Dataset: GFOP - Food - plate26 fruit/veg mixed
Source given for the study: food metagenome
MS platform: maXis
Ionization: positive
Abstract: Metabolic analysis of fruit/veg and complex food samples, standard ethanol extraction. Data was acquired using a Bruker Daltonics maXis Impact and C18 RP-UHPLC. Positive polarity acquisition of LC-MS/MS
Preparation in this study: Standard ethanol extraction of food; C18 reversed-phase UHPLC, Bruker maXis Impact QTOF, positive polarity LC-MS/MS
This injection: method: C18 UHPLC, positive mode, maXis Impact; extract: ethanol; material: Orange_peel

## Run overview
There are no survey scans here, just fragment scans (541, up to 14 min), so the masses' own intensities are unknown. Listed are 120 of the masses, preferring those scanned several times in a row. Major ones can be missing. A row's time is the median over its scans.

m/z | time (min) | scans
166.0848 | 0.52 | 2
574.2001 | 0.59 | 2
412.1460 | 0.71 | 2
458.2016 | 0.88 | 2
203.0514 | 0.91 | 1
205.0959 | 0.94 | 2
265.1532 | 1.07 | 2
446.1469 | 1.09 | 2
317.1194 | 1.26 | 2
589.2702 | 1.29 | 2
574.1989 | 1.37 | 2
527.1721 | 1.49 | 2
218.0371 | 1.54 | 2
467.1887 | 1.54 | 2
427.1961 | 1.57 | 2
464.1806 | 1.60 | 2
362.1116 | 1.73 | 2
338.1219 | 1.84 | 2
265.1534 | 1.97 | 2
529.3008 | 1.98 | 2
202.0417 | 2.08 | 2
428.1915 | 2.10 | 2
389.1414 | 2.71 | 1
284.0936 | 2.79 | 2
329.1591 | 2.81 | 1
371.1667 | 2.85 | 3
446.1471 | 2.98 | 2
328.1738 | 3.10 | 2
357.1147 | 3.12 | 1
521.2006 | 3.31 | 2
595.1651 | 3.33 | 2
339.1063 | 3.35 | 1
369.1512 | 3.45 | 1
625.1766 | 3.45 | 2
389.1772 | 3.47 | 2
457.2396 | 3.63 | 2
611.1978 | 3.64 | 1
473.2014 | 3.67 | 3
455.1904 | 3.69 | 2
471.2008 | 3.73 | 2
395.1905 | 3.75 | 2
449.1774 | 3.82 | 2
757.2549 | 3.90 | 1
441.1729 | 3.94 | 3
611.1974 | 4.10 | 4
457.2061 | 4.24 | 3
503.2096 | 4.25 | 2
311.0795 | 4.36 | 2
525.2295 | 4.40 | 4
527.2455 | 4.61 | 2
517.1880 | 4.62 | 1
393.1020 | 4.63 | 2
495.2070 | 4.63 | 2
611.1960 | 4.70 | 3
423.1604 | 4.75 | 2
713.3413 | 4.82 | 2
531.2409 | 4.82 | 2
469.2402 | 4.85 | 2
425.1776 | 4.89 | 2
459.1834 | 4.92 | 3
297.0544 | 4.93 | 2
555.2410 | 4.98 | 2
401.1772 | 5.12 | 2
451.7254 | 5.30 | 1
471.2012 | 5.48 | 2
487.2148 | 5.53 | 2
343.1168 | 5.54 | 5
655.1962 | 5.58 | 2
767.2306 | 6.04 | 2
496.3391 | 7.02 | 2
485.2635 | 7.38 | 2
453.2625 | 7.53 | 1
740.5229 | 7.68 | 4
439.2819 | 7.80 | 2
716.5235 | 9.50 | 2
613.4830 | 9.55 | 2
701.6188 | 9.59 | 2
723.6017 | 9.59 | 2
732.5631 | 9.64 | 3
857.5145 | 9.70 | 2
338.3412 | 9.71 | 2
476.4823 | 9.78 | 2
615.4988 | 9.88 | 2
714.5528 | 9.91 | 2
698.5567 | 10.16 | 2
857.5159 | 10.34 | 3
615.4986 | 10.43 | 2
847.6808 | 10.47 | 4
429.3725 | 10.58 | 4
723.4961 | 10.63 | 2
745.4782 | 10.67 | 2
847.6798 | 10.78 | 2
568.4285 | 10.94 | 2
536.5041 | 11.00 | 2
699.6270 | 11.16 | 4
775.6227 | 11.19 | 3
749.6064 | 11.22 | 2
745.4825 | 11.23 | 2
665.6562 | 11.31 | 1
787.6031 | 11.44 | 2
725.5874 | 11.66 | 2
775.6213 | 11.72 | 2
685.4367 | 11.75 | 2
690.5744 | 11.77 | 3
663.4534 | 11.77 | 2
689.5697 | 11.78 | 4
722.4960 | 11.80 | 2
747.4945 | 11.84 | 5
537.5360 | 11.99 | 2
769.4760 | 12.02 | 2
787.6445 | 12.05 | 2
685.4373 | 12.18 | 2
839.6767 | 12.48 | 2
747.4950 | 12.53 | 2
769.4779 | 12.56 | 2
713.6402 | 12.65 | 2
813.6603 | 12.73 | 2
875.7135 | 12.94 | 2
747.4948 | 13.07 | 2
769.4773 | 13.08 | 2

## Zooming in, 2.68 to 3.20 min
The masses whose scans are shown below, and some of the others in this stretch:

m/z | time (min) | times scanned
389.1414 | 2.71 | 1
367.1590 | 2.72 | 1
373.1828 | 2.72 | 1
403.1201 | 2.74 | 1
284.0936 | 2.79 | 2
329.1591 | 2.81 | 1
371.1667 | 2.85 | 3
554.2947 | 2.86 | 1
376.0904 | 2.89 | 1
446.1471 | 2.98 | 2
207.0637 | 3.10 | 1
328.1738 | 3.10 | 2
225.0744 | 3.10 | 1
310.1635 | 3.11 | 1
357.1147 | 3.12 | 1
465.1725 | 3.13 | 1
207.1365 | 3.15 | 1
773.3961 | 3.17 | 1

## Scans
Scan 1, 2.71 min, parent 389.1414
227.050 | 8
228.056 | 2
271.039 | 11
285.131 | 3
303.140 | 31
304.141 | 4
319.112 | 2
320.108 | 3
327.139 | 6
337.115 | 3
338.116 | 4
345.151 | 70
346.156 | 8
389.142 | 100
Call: Likely formula C15H26O10 ([M+Na]+, ion C15H26NaO10+). Confidence 0.96. Class: Fatty Acyls.
Peak assignments: m/z 389.142 C15H26NaO10+ precursor; m/z 345.151 C14H26NaO8+ (CO2 lost); m/z 327.139 C14H24NaO7+ (CH2O3 lost); m/z 271.039 C9H12NaO8+; m/z 227.050 C8H12NaO6+

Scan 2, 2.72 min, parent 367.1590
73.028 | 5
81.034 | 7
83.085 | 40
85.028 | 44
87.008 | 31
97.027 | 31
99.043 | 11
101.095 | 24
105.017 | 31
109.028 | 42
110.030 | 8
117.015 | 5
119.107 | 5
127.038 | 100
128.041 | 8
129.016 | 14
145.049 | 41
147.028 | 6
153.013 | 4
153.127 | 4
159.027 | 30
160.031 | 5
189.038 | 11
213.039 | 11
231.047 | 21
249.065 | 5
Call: Comes out with scan 1, and together they fit one molecule, C15H26O10, as [M+Na]+ there and [M+H]+ here. So this ion is probably C15H27O10+.
Peak assignments: m/z 189.038 C7H9O6+; m/z 159.027 C6H7O5+; m/z 147.028 C5H7O5+; m/z 145.049 C6H9O4+; m/z 129.016 C5H5O4+; m/z 127.038 C6H7O3+; m/z 119.107 C6H15O2+; m/z 109.028 C6H5O2+; m/z 105.017 C3H5O4+; m/z 101.095 C6H13O+; m/z 99.043 C5H7O2+; m/z 97.027 C5H5O2+; m/z 87.008 C3H3O3+; m/z 85.028 C4H5O2+; m/z 83.085 C6H11+; m/z 81.034 C5H5O+; m/z 73.028 C3H5O2+

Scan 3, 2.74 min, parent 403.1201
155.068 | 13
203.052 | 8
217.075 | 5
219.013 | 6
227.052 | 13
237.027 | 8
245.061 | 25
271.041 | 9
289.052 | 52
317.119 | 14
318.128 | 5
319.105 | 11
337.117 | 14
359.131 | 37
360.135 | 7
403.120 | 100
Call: Tentative composition C15H24NaO11+. Confidence 0.56.
Peak assignments: m/z 403.120 C15H24NaO11+ precursor; m/z 359.131 C14H24NaO9+ (CO2 lost); m/z 317.119 C12H22NaO8+ (C3H2O3 lost); m/z 271.041 C9H12NaO8+; m/z 219.013 C7H7O8+; m/z 155.068 C8H11O3+

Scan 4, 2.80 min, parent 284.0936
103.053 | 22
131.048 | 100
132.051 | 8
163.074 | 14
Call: Ion formula C13H18NO4S+; adduct and structure open. Confidence 1.00. Class: Carboxylic acids and derivatives.
Peak assignments: m/z 163.074 C10H11O2+; m/z 131.048 C9H7O+; m/z 103.053 C8H7+

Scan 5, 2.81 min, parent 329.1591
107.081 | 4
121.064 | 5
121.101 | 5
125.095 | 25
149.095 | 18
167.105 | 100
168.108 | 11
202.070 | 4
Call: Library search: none. No confident formula. Losses from the precursor: C6H10O5 to 167.105, C6H12O6 to 149.095. Low-mass fragments fit 121.101 C9H13+.

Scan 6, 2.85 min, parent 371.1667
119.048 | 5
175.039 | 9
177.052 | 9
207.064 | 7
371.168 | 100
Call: Likely formula C16H28O8 ([M+Na]+, ion C16H28NaO8+). A better scan would help confirm this. Confidence 0.90.
Peak assignments: m/z 371.168 C16H28NaO8+ precursor; m/z 175.039 C10H7O3+; m/z 119.048 C8H7O+

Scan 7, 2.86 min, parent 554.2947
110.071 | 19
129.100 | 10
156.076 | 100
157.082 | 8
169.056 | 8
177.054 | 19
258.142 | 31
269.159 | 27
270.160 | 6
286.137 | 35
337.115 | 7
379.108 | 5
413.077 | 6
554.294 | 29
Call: Likely formula C24H39N7O8 ([M+H]+, ion C24H40N7O8+). Confidence 0.99. Class: Polypeptides.
Peak assignments: m/z 554.294 C24H40N7O8+ precursor; m/z 379.108 C17H19N2O8+; m/z 177.054 C10H9O3+; m/z 156.076 C6H10N3O2+; m/z 110.071 C5H8N3+

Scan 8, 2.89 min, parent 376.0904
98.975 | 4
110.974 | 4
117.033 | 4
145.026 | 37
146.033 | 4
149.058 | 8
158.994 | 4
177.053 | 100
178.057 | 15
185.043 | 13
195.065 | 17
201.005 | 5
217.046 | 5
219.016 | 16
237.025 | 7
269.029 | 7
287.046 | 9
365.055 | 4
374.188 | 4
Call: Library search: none. Candidate ion formulas, none certain: C13H19N3O8P+, score 0.22.

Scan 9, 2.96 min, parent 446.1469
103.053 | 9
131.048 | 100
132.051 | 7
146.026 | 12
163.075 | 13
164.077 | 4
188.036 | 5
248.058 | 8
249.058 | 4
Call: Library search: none. Candidate ion formulas, none certain: C21H25N3O6P+, score 0.22.

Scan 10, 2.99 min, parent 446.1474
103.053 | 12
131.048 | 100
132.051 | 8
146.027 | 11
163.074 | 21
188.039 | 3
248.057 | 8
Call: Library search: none. Candidate ion formulas, none certain: C21H25N3O6P+, score 0.09.

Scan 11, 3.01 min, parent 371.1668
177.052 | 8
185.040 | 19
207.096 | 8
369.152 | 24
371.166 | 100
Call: Likely formula C16H28O8 ([M+Na]+, ion C16H28NaO8+). Confidence 0.95.
Peak assignments: m/z 371.166 C16H28NaO8+ precursor; m/z 207.096 C10H16NaO3+; m/z 185.040 C6H10NaO5+

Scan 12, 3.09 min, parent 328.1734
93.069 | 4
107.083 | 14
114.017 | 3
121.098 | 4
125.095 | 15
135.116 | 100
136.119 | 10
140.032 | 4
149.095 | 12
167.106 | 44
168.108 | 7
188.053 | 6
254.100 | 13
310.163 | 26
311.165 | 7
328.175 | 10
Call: Likely formula C16H25NO6 ([M+H]+, ion C16H26NO6+). Confidence 0.84.
Peak assignments: m/z 328.175 C16H26NO6+ precursor; m/z 310.163 C16H24NO5+ (H2O lost); m/z 254.100 C12H16NO5+ (C4H10O lost); m/z 188.053 C7H10NO5+; m/z 167.106 C10H15O2+; m/z 149.095 C10H13O+; m/z 140.032 C6H6NO3+; m/z 135.116 C10H15+; m/z 125.095 C8H13O+; m/z 107.083 C8H11+

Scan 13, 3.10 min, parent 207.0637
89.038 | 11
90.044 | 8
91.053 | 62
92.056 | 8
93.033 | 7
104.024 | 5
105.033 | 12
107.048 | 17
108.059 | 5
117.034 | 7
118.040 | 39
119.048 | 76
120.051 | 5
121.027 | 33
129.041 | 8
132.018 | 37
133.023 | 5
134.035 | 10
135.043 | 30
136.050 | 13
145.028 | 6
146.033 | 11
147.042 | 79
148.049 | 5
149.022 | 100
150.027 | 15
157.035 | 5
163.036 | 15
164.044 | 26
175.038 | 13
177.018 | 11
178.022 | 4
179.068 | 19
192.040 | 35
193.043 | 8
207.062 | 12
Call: Ion formula C11H11O4+; adduct and structure open. Confidence 1.00. Class: Cinnamic acids and derivatives.
Peak assignments: m/z 207.062 C11H11O4+ precursor; m/z 179.068 C10H11O3+ (CO lost); m/z 177.018 C9H5O4+ (C2H6 lost); m/z 175.038 C10H7O3+ (CH4O lost); m/z 163.036 C9H7O3+ (C2H4O lost); m/z 149.022 C8H5O3+ (C3H6O lost); m/z 147.042 C9H7O2+ (C2H4O2 lost); m/z 145.028 C9H5O2+ (C2H6O2 lost); m/z 135.043 C8H7O2+ (C3H4O2 lost); m/z 121.027 C7H5O2+ (C4H6O2 lost); m/z 119.048 C8H7O+ (C3H4O3 lost); m/z 107.048 C7H7O+; m/z 105.033 C7H5O+; m/z 93.033 C6H5O+; m/z 91.053 C7H7+; m/z 89.038 C7H5+

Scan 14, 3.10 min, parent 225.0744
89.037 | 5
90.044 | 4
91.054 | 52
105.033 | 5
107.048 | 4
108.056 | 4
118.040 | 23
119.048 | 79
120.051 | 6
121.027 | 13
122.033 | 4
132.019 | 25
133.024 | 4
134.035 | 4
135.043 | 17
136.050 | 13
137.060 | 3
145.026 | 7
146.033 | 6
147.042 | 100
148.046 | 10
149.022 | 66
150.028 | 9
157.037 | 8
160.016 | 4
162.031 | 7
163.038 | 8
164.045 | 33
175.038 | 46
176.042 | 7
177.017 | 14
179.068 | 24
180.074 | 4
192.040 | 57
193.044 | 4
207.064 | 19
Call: Formula C11H12O5, ion [M+H]+. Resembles Sinapic acid (COc1cc(C=CC(=O)O)cc(OC)c1O) but not peak for peak; possibly an isomer. Belongs to Phenylpropanoids and polyketides / Cinnamic acids and derivatives.
Peak assignments: m/z 207.064 C11H11O4+ (H2O lost); m/z 179.068 C10H11O3+ (CH2O2 lost); m/z 177.017 C9H5O4+; m/z 175.038 C10H7O3+; m/z 163.038 C9H7O3+ (C2H6O2 lost); m/z 149.022 C8H5O3+ (C3H8O2 lost); m/z 147.042 C9H7O2+ (C2H6O3 lost); m/z 145.026 C9H5O2+; m/z 135.043 C8H7O2+ (C3H6O3 lost); m/z 121.027 C7H5O2+; m/z 119.048 C8H7O+; m/z 107.048 C7H7O+; m/z 105.033 C7H5O+; m/z 91.054 C7H7+; m/z 89.037 C7H5+

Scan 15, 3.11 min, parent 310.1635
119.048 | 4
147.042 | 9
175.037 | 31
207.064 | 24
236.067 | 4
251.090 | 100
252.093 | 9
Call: [M]+, C16H24NO5, COc1cc(C=CC(=O)OCC[N+](C)(C)C)cc(OC)c1O, Sinapine [level 2]. Compound class: Phenylpropanoids and polyketides / Cinnamic acids and derivatives.
Peak assignments: m/z 251.090 C13H15O5+ (*CCOC(=O)C=Cc1cc(OC)c(O)c(OC)c1); m/z 207.064 C11H11O4+ (*C(=O)C=Cc1cc(OC)c(O)c(OC)c1); m/z 147.042 C9H7O2+ coumaroyl acylium; m/z 119.048 C8H7O+

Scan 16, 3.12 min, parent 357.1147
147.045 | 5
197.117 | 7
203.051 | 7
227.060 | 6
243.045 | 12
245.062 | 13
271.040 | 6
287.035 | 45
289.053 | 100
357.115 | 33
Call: Likely formula C14H22O9 ([M+Na]+, ion C14H22NaO9+).

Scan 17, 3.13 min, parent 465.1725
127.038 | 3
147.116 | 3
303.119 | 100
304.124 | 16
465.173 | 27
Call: Likely formula C21H30O10 ([M+Na]+, ion C21H30NaO10+). A better scan would help confirm this. Confidence 0.91.

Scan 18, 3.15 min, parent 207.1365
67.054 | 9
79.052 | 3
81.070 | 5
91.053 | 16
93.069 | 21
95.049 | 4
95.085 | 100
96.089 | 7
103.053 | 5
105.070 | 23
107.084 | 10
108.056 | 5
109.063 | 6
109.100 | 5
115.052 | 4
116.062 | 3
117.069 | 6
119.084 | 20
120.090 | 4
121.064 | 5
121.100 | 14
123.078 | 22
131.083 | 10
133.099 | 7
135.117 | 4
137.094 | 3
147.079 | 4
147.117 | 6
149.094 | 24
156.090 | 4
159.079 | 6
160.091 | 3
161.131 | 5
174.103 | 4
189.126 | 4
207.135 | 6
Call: Ion formula C13H19O2+; adduct and structure open. Confidence 1.00.
Peak assignments: m/z 207.135 C13H19O2+ precursor; m/z 189.126 C13H17O+ (H2O lost); m/z 161.131 C12H17+ (CH2O2 lost); m/z 159.079 C11H11O+; m/z 149.094 C10H13O+ (C3H6O lost); m/z 133.099 C10H13+ (C3H6O2 lost); m/z 131.083 C10H11+ (C3H8O2 lost); m/z 123.078 C8H11O+ (C5H8O lost); m/z 121.100 C9H13+ (C4H6O2 lost); m/z 121.064 C8H9O+ (C5H10O lost); m/z 119.084 C9H11+ (C4H8O2 lost); m/z 117.069 C9H9+ (C4H10O2 lost); m/z 109.100 C8H13+ (C5H6O2 lost); m/z 109.063 C7H9O+ (C6H10O lost); m/z 107.084 C8H11+; m/z 105.070 C8H9+; m/z 103.053 C8H7+; m/z 95.085 C7H11+; m/z 95.049 C6H7O+; m/z 93.069 C7H9+; m/z 91.053 C7H7+; m/z 81.070 C6H9+; m/z 67.054 C5H7+

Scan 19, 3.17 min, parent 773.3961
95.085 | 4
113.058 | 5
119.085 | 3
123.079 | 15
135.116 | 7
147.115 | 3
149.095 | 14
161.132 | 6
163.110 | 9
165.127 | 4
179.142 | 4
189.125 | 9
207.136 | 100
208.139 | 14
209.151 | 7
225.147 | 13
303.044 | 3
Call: Ion formula C38H61O16+; adduct and structure open. Confidence 0.98.
Peak assignments: m/z 225.147 C13H21O3+; m/z 209.151 C13H21O2+; m/z 207.136 C13H19O2+; m/z 189.125 C13H17O+; m/z 179.142 C12H19O+; m/z 165.127 C11H17O+; m/z 163.110 C11H15O+; m/z 161.132 C12H17+; m/z 149.095 C10H13O+; m/z 135.116 C10H15+; m/z 123.079 C8H11O+; m/z 113.058 C6H9O2+; m/z 95.085 C7H11+
Candidates for C19H30O8 [2M+H]+, with the chance of each: CC1=C(C=CC(C)O)C(C)(C)CC(OC2OC(CO)C(O)C(O)C2O)C1=O (in silico), p=0.13; Apocynoside I, CC(O)C=CC1C(COC2OC(CO)C(O)C(O)C2O)=CC(=O)CC1(C)C, p=0.05; CC1=CC(=O)CC(C)(C)C1=CC(O)C(C)OC1OC(CO)C(O)C(O)C1O, p=0.04; CC1=C(C=CC(C)OC2OC(CO)C(O)C(O)C2O)C(C)(C)CC(O)C1=O, p=0.04; other, p=0.74

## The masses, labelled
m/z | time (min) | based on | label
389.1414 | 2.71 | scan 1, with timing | probably [M+Na]+ of the molecule that gives 367.1590 (C15H26O10)
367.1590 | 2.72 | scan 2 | probably C15H26O10 [M+H]+
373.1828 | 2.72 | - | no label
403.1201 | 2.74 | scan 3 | tentatively C15H24NaO11+
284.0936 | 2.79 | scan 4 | C13H18NO4S+
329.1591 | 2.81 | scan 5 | no label
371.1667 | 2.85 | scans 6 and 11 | probably C16H28O8 [M+Na]+
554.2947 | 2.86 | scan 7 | probably C24H39N7O8 [M+H]+
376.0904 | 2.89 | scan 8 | no label
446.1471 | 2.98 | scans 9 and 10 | no label
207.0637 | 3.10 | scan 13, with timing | probably [M+H-H2O]+ of the molecule that gives 225.0744 (tentatively Sinapic acid or an isomer)
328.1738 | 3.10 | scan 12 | probably C16H25NO6 [M+H]+
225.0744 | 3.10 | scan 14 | tentatively Sinapic acid or an isomer, C11H12O5 [M+H]+
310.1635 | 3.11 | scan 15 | putatively Sinapine, C16H24NO5 [M]+
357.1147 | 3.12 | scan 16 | probably C14H22O9 [M+Na]+
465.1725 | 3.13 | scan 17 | probably C21H30O10 [M+Na]+
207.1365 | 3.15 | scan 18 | C13H19O2+
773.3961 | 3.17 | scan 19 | C38H61O16+

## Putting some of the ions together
- At 2.72 min, 2 masses probably come from one molecule, C15H26O10: 367.1590 [M+H]+ and 389.1414 [M+Na]+.
- At 3.10 min, 2 masses probably come from one molecule, tentatively Sinapic acid or an isomer (C11H12O5): 225.0744 [M+H]+ and 207.0637 [M+H-H2O]+.